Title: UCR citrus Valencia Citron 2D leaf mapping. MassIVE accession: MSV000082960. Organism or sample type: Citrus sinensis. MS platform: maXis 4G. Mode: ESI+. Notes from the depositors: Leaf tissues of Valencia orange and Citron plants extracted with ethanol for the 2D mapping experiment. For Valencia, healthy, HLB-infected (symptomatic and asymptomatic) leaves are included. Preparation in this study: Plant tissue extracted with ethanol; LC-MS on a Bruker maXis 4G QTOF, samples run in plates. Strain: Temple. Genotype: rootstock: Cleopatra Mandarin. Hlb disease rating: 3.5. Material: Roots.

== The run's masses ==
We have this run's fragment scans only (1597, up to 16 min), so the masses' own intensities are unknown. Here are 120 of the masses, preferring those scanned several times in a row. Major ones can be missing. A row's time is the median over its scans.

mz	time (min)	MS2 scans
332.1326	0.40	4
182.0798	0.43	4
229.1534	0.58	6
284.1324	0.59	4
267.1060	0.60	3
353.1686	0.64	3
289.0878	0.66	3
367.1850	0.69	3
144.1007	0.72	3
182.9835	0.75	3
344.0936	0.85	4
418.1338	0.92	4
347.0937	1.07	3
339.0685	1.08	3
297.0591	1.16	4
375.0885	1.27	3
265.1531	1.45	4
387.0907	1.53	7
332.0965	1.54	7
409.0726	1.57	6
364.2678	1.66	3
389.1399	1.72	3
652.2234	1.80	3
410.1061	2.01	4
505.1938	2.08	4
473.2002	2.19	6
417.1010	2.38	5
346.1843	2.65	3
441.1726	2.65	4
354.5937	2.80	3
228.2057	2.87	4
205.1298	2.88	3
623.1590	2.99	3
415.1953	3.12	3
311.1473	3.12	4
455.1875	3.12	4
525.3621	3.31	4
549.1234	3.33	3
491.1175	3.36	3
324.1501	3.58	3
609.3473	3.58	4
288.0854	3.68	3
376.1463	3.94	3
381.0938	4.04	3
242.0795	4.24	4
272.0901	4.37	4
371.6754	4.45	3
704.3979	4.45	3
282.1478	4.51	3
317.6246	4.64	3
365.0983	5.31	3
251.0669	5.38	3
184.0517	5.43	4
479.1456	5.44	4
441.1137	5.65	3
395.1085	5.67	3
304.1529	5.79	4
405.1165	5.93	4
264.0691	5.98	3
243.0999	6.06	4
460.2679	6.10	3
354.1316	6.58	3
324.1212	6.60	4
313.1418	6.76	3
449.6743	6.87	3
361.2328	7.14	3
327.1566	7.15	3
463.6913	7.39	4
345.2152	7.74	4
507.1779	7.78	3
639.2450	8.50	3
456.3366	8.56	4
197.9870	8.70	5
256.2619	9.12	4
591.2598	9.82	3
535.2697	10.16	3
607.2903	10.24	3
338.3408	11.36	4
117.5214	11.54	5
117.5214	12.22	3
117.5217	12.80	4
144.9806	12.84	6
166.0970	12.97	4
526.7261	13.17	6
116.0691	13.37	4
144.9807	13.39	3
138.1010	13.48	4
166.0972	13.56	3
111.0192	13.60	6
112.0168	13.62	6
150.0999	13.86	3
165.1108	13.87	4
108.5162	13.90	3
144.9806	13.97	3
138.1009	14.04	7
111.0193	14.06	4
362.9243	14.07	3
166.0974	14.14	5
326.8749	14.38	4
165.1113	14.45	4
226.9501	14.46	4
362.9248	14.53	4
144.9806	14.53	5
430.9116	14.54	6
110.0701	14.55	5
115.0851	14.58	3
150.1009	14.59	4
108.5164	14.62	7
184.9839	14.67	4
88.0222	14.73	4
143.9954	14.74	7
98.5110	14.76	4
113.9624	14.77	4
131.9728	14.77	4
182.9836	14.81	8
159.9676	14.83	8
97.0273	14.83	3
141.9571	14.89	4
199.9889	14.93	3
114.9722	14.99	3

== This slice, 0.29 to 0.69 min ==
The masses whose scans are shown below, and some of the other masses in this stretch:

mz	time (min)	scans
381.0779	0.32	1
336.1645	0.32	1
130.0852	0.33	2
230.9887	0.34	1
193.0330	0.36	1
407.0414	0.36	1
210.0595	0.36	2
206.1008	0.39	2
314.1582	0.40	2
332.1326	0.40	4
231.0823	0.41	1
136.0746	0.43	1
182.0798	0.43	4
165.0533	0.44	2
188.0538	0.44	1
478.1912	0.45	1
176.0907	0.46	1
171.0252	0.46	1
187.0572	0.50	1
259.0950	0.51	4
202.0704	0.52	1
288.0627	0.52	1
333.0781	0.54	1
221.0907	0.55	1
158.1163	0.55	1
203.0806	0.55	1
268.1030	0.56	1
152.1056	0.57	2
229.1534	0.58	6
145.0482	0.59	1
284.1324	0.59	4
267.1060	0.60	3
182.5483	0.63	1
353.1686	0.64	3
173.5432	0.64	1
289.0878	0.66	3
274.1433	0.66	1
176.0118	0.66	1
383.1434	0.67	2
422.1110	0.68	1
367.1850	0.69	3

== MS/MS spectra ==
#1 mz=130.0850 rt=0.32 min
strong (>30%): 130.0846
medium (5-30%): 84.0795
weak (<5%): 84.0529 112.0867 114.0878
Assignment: Likely formula C6H11NO2 ([M+H]+, ion C6H12NO2+). Estimated probability 0.91. Likely class: Carboxylic acids and derivatives. A better scan would help confirm this.
Peaks:
84.0795 C5H10N+ (CH2O2 lost)
130.0846 C6H12NO2+ precursor
Candidates for C6H11NO2 [M+H]+, with the chance of each:
Pipecolic acid, O=C(O)C1CCCCN1 (0.15)
N-Methyl-L-proline, CN1CCCC1C(=O)O (0.05)
cycloleucine, NC1(C(=O)O)CCCC1 (0.04)
not listed (0.76)

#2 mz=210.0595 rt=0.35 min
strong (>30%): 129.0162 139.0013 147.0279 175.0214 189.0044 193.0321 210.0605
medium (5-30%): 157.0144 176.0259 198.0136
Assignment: Composition C6H12NO7+; not identified further. Estimated probability 1.00.
Peaks:
129.0162 C5H5O4+
147.0279 C5H7O5+ (CH5NO2 lost)
175.0214 C6H7O6+ (H2O + NH3 lost)
193.0321 C6H9O7+ (NH3 lost)
210.0605 C6H12NO7+ precursor

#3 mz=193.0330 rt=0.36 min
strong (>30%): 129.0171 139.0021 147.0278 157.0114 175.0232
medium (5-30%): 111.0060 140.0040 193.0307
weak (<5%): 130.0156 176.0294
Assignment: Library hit: Citric acid; C6H8O7; [M+H]+; O=C(O)CC(O)(CC(=O)O)C(=O)O. Belongs to Organic acids and derivatives > Carboxylic acids and derivatives.
Peaks:
111.0060 C5H3O3+
129.0171 C5H5O4+ (CH2O2 + H2O lost)
147.0278 C5H7O5+ (CH2O2 lost)
157.0114 C6H5O5+ (2 H2O lost)
175.0232 C6H7O6+ (H2O lost)
193.0307 C6H9O7+ precursor

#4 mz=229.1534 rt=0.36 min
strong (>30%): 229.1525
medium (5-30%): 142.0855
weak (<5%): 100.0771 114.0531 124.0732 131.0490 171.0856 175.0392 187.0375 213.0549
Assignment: Tentative composition C11H21N2O3+. Estimated probability 0.86.
Peaks:
114.0531 C5H8NO2+ (C6H13NO lost)
142.0855 C7H12NO2+ (C4H9NO lost)
229.1525 C11H21N2O3+ precursor

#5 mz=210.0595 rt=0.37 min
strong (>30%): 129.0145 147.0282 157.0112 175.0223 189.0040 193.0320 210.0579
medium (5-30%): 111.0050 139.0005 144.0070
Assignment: Comes out with scan 3, and together they fit one molecule, C6H8O7, as [M+H]+ there and [M+NH4]+ here. That would make the ion C6H12NO7+.
Peaks:
147.0282 C5H7O5+ (CH5NO2 lost)
157.0112 C6H5O5+ (2 H2O + NH3 lost)
175.0223 C6H7O6+ (H2O + NH3 lost)
193.0320 C6H9O7+ (NH3 lost)
210.0579 C6H12NO7+ precursor

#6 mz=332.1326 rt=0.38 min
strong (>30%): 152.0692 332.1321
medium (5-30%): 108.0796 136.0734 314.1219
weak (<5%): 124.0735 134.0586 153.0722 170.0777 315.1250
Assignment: Tentatively Pyridoxine + O-Hex, Cc1ncc(COC2OC(CO)C(O)C(O)C2O)c(CO)c1O or a related isomer (C14H21NO8, [M+H]+). Estimated probability 0.66. Likely class: Pyridines and derivatives.
Peaks:
108.0796 C7H10N+
134.0586 C8H8NO+ (C6H14O7 lost)
152.0692 C8H10NO2+ (C6H12O6 lost)
314.1219 C14H20NO7+ (H2O lost)
332.1321 C14H22NO8+ precursor
Candidates for C14H21NO8 [M+H]+, with the chance of each:
Pyridoxine + O-Hex, Cc1ncc(COC2OC(CO)C(O)C(O)C2O)c(CO)c1O (0.24)
Cc1ncc(COCC2OC(O)C(O)C(O)C2O)c(CO)c1O (0.06)
Cc1ncc(COC2(CO)OC(CO)C(O)C2O)c(CO)c1O (0.04)
not listed (0.66)

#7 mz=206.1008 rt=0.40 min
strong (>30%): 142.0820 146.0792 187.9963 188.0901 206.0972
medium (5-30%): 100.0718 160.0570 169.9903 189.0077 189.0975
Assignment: Likely formula C8H15NO5 ([M+H]+, ion C8H16NO5+). Estimated probability 0.90.
Peaks:
146.0792 C6H12NO3+ (C2H4O2 lost)
188.0901 C8H14NO4+ (H2O lost)

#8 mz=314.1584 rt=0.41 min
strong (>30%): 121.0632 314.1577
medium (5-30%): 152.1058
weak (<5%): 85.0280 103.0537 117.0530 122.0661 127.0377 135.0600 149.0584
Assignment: Likely formula C15H23NO6 ([M+H]+, ion C15H24NO6+). Estimated probability 0.99.
Peaks:
121.0632 C8H9O+ (C7H15NO5 lost)
152.1058 C9H14NO+ (C6H10O5 lost)
314.1577 C15H24NO6+ precursor
Candidates for C15H23NO6 [M+H]+, with the chance of each:
CNCCc1ccc(OC2OC(CO)C(O)C(O)C2O)cc1 (in silico) (0.23)
not listed (0.77)

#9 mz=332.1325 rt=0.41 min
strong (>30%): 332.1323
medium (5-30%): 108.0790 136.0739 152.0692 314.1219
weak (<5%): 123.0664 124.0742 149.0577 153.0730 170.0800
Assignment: Tentatively Pyridoxine + O-Hex, Cc1ncc(COC2OC(CO)C(O)C(O)C2O)c(CO)c1O or a related isomer (C14H21NO8, [M+H]+). Estimated probability 0.66. Likely class: Pyridines and derivatives.
Peaks:
108.0790 C7H10N+
123.0664 C7H9NO+•
124.0742 C7H10NO+
136.0739 C8H10NO+ (C6H12O7 lost)
149.0577 C9H9O2+ (C5H13NO6 lost)
152.0692 C8H10NO2+ (C6H12O6 lost)
170.0800 C8H12NO3+ (C6H10O5 lost)
314.1219 C14H20NO7+ (H2O lost)
332.1323 C14H22NO8+ precursor
Candidates for C14H21NO8 [M+H]+, with the chance of each:
Pyridoxine + O-Hex, Cc1ncc(COC2OC(CO)C(O)C(O)C2O)c(CO)c1O (0.24)
Cc1ncc(COCC2OC(O)C(O)C(O)C2O)c(CO)c1O (0.06)
Cc1ncc(COC2(CO)OC(CO)C(O)C2O)c(CO)c1O (0.04)
not listed (0.66)

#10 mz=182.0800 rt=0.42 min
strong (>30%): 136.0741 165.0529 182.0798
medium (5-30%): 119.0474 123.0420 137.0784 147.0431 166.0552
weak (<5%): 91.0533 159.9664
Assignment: Neutral formula C9H11NO3 ([M+H]+); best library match Tyrosine, SMILES C(c1ccc(O)cc1)C(N)C(=O)O. Class: Organic acids and derivatives > Carboxylic acids and derivatives.
Peaks:
119.0474 C8H7O+ (CH5NO2 lost)
123.0420 C7H7O2+ (C2H5NO lost)
136.0741 C8H10NO+ (CH2O2 lost)
147.0431 C9H7O2+ (H2O + NH3 lost)
165.0529 C9H9O3+ (NH3 lost)
182.0798 C9H12NO3+ precursor

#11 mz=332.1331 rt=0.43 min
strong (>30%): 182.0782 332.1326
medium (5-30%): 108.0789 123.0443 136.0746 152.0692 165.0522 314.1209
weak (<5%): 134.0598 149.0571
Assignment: Likely formula C14H21NO8 ([M+H]+, ion C14H22NO8+). Estimated probability 0.93.
Peaks:
108.0789 C7H10N+
123.0443 C7H7O2+
134.0598 C8H8NO+ (C6H14O7 lost)
136.0746 C8H10NO+ (C6H12O7 lost)
152.0692 C8H10NO2+ (C6H12O6 lost)
165.0522 C9H9O3+ (C5H13NO5 lost)
314.1209 C14H20NO7+ (H2O lost)
332.1326 C14H22NO8+ precursor
Candidates for C14H21NO8 [M+H]+, with the chance of each:
Pyridoxine + O-Hex, Cc1ncc(COC2OC(CO)C(O)C(O)C2O)c(CO)c1O (0.05)
Cc1ncc(COCC2OC(O)C(O)C(O)C2O)c(CO)c1O (0.04)
Cc1ncc(COC2(CO)OC(CO)C(O)C2O)c(CO)c1O (0.03)
not listed (0.88)

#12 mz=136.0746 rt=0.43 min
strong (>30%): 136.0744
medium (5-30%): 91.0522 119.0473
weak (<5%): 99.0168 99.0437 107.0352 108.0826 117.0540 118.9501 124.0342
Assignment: Composition C8H10NO+; not identified further. Possibly formed in the source.

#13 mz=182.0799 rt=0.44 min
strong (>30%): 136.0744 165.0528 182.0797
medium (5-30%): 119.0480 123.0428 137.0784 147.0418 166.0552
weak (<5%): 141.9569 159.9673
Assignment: Putatively Tyrosine (C9H11NO3, [M+H]+): NC(Cc1ccc(O)cc1)C(=O)O. Belongs to Organic acids and derivatives / Carboxylic acids and derivatives.
Peaks:
119.0480 C8H7O+ (CH5NO2 lost)
123.0428 C7H7O2+ (C2H5NO lost)
136.0744 C8H10NO+ (CH2O2 lost)
147.0418 C9H7O2+ (H2O + NH3 lost)
165.0528 C9H9O3+ (NH3 lost)
182.0797 C9H12NO3+ precursor

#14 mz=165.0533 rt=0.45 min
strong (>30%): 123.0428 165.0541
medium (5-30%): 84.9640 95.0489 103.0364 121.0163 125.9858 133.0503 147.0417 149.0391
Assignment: Comes out with scan 10, and together they fit one molecule, C9H11NO3, as [M+H]+ there and [M+H-NH3]+ here. The ion is then C9H9O3+.
Peaks:
95.0489 C6H7O+ (C3H2O2 lost)
123.0428 C7H7O2+ (C2H2O lost)
165.0541 C9H9O3+ precursor

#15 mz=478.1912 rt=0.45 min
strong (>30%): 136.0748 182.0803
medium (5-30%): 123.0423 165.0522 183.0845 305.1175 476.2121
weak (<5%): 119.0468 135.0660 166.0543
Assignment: Tentative composition C20H32NO12+. Estimated probability 0.74.
Peaks:
123.0423 C7H7O2+
136.0748 C8H10NO+
165.0522 C9H9O3+
182.0803 C9H12NO3+

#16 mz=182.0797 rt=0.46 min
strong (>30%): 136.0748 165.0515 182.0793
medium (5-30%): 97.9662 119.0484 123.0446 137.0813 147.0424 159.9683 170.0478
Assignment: Composition C9H12NO3+; not identified further. A better scan would help confirm this.

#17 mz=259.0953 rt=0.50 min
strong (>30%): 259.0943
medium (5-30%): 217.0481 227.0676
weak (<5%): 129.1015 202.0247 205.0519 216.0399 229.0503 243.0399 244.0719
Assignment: Losses from the precursor: CH4O to 227.0676, C3H6 to 217.0481.

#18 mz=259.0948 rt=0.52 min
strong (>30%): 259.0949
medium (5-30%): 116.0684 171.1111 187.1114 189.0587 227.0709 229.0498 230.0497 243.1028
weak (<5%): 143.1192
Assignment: Composition C15H15O4+; not identified further.

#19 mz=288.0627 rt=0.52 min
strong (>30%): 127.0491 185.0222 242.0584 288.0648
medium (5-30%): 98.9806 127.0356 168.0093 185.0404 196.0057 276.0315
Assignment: Losses from the precursor: CH2O2 to 242.0584. Tentative formulas, best first: C10H14N3O5S+, score 0.67. Top candidate: [M+H]+ of C10H13N3O5S. If C10H14N3O5S+: assigned ions: 242.0584 C9H12N3O3S+, 196.0057 C8H6NO3S+, 185.0222 C3H9N2O5S+, 168.0093 C7H6NO2S+, 127.0491 C5H7N2O2+.

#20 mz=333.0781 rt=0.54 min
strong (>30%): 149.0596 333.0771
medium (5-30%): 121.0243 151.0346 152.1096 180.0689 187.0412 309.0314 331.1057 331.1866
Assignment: Tentative composition C17H15ClFN2O2+. Estimated probability 0.60.
Peaks:
149.0596 C9H9O2+ (C8H6ClFN2 lost)
187.0412 C8H9ClFN2+ (C9H6O2 lost)
333.0771 C17H15ClFN2O2+ precursor
Candidates for C17H14ClFN2O2 [M+H]+, with the chance of each:
CCOc1ccc(-c2nc(Cc3c(F)cccc3Cl)no2)cc1 (0.39)
not listed (0.61)

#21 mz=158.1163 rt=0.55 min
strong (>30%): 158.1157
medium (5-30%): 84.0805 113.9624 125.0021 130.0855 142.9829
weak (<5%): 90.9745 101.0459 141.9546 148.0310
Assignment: Likely formula C8H15NO2 ([M+H]+, ion C8H16NO2+).

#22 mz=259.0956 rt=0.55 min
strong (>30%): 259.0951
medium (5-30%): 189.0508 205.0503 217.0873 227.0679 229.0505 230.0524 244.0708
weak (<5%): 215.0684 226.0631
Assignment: Likely formula C15H14O4 ([M+H]+, ion C15H15O4+).

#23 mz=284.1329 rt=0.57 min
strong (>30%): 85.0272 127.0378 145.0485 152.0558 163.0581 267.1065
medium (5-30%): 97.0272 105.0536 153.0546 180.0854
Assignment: Likely formula C10H18O8 ([M+NH4]+, ion C10H22NO8+). Estimated probability 0.99.
Peaks:
85.0272 C4H5O2+
97.0272 C5H5O2+
105.0536 C4H9O3+ (C6H13NO5 lost)
127.0378 C6H7O3+
145.0485 C6H9O4+
153.0546 C8H9O3+
163.0581 C6H11O5+ (C4H11NO3 lost)
180.0854 C6H14NO5+ (C4H8O3 lost)
267.1065 C10H19O8+ (NH3 lost)

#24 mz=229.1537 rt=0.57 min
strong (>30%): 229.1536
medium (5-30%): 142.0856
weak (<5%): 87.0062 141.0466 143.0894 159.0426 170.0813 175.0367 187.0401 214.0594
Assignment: Tentative composition C11H21N2O3+. A better scan would help confirm this. Estimated probability 0.84.
Peaks:
87.0062 C3H3O3+ (C8H18N2 lost)
142.0856 C7H12NO2+ (C4H9NO lost)
229.1536 C11H21N2O3+ precursor

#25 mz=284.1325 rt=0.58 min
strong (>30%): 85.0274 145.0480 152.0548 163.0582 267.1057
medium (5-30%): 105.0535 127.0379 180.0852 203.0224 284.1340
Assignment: Composition C10H22NO8+; not identified further. Estimated probability 0.99.
Peaks:
85.0274 C4H5O2+
105.0535 C4H9O3+ (C6H13NO5 lost)
127.0379 C6H7O3+
145.0480 C6H9O4+
152.0548 C4H10NO5+ (C6H12O3 lost)
163.0582 C6H11O5+ (C4H11NO3 lost)
180.0852 C6H14NO5+ (C4H8O3 lost)
267.1057 C10H19O8+ (NH3 lost)
284.1340 C10H22NO8+ precursor

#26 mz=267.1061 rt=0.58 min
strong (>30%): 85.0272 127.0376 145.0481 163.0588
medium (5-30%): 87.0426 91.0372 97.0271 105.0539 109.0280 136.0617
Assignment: Elutes with scan 23, and the two masses fit one molecule, C10H18O8, as [M+NH4]+ there and [M+H]+ here. So this ion is probably C10H19O8+.
Peaks:
85.0272 C4H5O2+ (C6H14O6 lost)
87.0426 C4H7O2+ (C6H12O6 lost)
91.0372 C3H7O3+ (C7H12O5 lost)
97.0271 C5H5O2+
105.0539 C4H9O3+ (C6H10O5 lost)
109.0280 C6H5O2+
127.0376 C6H7O3+
145.0481 C6H9O4+ (C4H10O4 lost)
163.0588 C6H11O5+ (C4H8O3 lost)

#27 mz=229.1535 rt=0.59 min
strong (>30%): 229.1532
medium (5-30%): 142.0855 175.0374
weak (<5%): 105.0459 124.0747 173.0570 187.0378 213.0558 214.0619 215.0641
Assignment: Tentative composition C11H21N2O3+. A better scan would help confirm this.

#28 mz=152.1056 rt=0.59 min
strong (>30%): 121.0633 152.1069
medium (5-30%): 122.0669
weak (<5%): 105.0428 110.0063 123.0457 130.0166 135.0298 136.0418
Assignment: Composition C9H14NO+; not identified further. A better scan would help confirm this. Estimated probability 0.98.
Peaks:
121.0633 C8H9O+ (CH5N lost)
152.1069 C9H14NO+ precursor

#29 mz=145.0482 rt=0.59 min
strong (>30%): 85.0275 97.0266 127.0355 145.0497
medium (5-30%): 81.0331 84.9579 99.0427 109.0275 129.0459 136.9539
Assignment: Composition C6H9O4+; not identified further. Estimated probability 1.00.
Peaks:
81.0331 C5H5O+ (CH2O2 + H2O lost)
85.0275 C4H5O2+ (C2H4O2 lost)
97.0266 C5H5O2+ (CH4O2 lost)
99.0427 C5H7O2+ (CH2O2 lost)
109.0275 C6H5O2+ (2 H2O lost)
145.0497 C6H9O4+ precursor

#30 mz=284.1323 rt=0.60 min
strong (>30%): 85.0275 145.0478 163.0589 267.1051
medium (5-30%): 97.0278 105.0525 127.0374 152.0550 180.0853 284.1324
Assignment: Composition C10H22NO8+; not identified further. Estimated probability 0.99.
Peaks:
85.0275 C4H5O2+
97.0278 C5H5O2+
127.0374 C6H7O3+
145.0478 C6H9O4+
152.0550 C4H10NO5+ (C6H12O3 lost)
163.0589 C6H11O5+ (C4H11NO3 lost)
180.0853 C6H14NO5+ (C4H8O3 lost)
267.1051 C10H19O8+ (NH3 lost)
284.1324 C10H22NO8+ precursor

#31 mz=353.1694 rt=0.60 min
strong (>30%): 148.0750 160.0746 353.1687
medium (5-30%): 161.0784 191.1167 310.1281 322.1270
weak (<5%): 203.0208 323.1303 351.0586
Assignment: Tentatively CNCCc1c[nH]c2ccc(OC3OC(CO)C(O)C(O)C3O)cc12 or a related isomer (C17H24N2O6, [M+H]+). Estimated probability 0.64. Likely class: Organooxygen compounds.
Peaks:
148.0750 C9H10NO+
160.0746 C10H10NO+ (C7H15NO5 lost)
191.1167 C11H15N2O+ (C6H10O5 lost)
310.1281 C15H20NO6+ (C2H5N lost)
322.1270 C16H20NO6+ (CH5N lost)
353.1687 C17H25N2O6+ precursor

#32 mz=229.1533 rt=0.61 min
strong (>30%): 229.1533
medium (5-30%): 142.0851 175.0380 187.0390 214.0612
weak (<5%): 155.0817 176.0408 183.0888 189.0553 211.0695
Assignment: Tentative composition C11H21N2O3+. A better scan would help confirm this.

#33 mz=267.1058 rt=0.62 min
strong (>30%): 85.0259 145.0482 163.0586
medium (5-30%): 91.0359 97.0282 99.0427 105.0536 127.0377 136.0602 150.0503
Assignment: Appears at about the same time as scan 23, and the two masses fit one molecule, C10H18O8, as [M+NH4]+ there and [M+H]+ here. So this ion is probably C10H19O8+.
Peaks:
97.0282 C5H5O2+
99.0427 C5H7O2+ (C5H12O6 lost)
105.0536 C4H9O3+ (C6H10O5 lost)
127.0377 C6H7O3+
145.0482 C6H9O4+ (C4H10O4 lost)
163.0586 C6H11O5+ (C4H8O3 lost)

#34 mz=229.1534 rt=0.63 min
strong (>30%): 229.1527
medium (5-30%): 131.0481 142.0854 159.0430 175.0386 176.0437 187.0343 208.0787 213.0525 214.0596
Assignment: Tentative composition C11H21N2O3+. A better scan would help confirm this.

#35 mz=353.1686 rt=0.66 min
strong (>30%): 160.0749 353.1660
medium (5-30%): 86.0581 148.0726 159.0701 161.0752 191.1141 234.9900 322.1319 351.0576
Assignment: Tentatively CNCCc1c[nH]c2ccc(OC3OC(CO)C(O)C(O)C3O)cc12 or a related isomer (C17H24N2O6, [M+H]+). A better scan would help confirm this. Estimated probability 0.58.
Peaks:
160.0749 C10H10NO+ (C7H15NO5 lost)
353.1660 C17H25N2O6+ precursor

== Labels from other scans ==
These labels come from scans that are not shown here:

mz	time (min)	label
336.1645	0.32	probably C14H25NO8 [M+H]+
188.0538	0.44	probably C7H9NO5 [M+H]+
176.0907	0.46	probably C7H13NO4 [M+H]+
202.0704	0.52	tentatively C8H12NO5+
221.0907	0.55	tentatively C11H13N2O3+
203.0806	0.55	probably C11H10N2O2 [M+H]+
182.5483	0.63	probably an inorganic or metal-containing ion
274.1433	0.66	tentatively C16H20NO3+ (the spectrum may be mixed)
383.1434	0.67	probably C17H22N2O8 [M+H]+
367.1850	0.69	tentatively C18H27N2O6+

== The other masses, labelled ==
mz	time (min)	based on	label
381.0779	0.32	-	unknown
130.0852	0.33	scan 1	probably C6H11NO2 [M+H]+
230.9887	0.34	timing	probably [M+K]+ of the molecule that gives 193.0330 (putatively Citric acid)
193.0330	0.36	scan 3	putatively Citric acid, C6H8O7 [M+H]+
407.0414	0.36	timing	probably [2M+Na]+ of the molecule that gives 193.0330 (putatively Citric acid)
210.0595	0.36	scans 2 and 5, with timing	probably [M+NH4]+ of the molecule that gives 193.0330 (putatively Citric acid)
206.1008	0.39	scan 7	probably C8H15NO5 [M+H]+
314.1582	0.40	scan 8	probably C15H23NO6 [M+H]+
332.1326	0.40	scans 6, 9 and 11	tentatively Pyridoxine + O-Hex or an isomer, C14H21NO8 [M+H]+
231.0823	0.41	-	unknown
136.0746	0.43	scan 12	probably C8H10NO+
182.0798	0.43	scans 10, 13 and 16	putatively Tyrosine, C9H11NO3 [M+H]+
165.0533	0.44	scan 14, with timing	probably [M+H-NH3]+ of the molecule that gives 182.0798 (putatively Tyrosine)
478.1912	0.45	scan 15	tentatively C20H32NO12+
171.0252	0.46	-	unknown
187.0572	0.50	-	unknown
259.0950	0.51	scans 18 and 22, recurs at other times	probably C15H14O4 [M+H]+ (perhaps background, or a peak's tail)
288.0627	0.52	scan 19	unknown
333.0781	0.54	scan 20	tentatively C17H15ClFN2O2+
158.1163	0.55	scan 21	probably C8H15NO2 [M+H]+
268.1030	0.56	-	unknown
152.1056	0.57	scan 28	probably C9H14NO+
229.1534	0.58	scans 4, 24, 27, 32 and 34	tentatively C11H21N2O3+
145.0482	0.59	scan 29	C6H9O4+
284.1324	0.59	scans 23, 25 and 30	probably C10H18O8 [M+NH4]+
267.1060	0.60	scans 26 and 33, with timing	probably [M+H]+ of the molecule that gives 284.1324 (C10H18O8)
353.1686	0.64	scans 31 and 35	tentatively CNCCc1c[nH]c2ccc(OC3OC(CO)C(O)C(O)C3O)cc12 or an isomer, C17H24N2O6 [M+H]+
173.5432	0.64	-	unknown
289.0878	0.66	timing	probably [M+Na]+ of the molecule that gives 284.1324 (C10H18O8)
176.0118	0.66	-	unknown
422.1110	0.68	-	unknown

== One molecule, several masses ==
- At 0.36 min, 4 masses probably come from one molecule, putatively Citric acid (C6H8O7): 193.0330 [M+H]+, 210.0595 [M+NH4]+, 230.9887 [M+K]+ and 407.0414 [2M+Na]+.
- At 0.43 min, 2 masses probably come from one molecule, putatively Tyrosine (C9H11NO3): 182.0798 [M+H]+ and 165.0533 [M+H-NH3]+.
- At 0.59 min, 3 masses probably come from one molecule, C10H18O8: 284.1324 [M+NH4]+, 267.1060 [M+H]+ and 289.0878 [M+Na]+.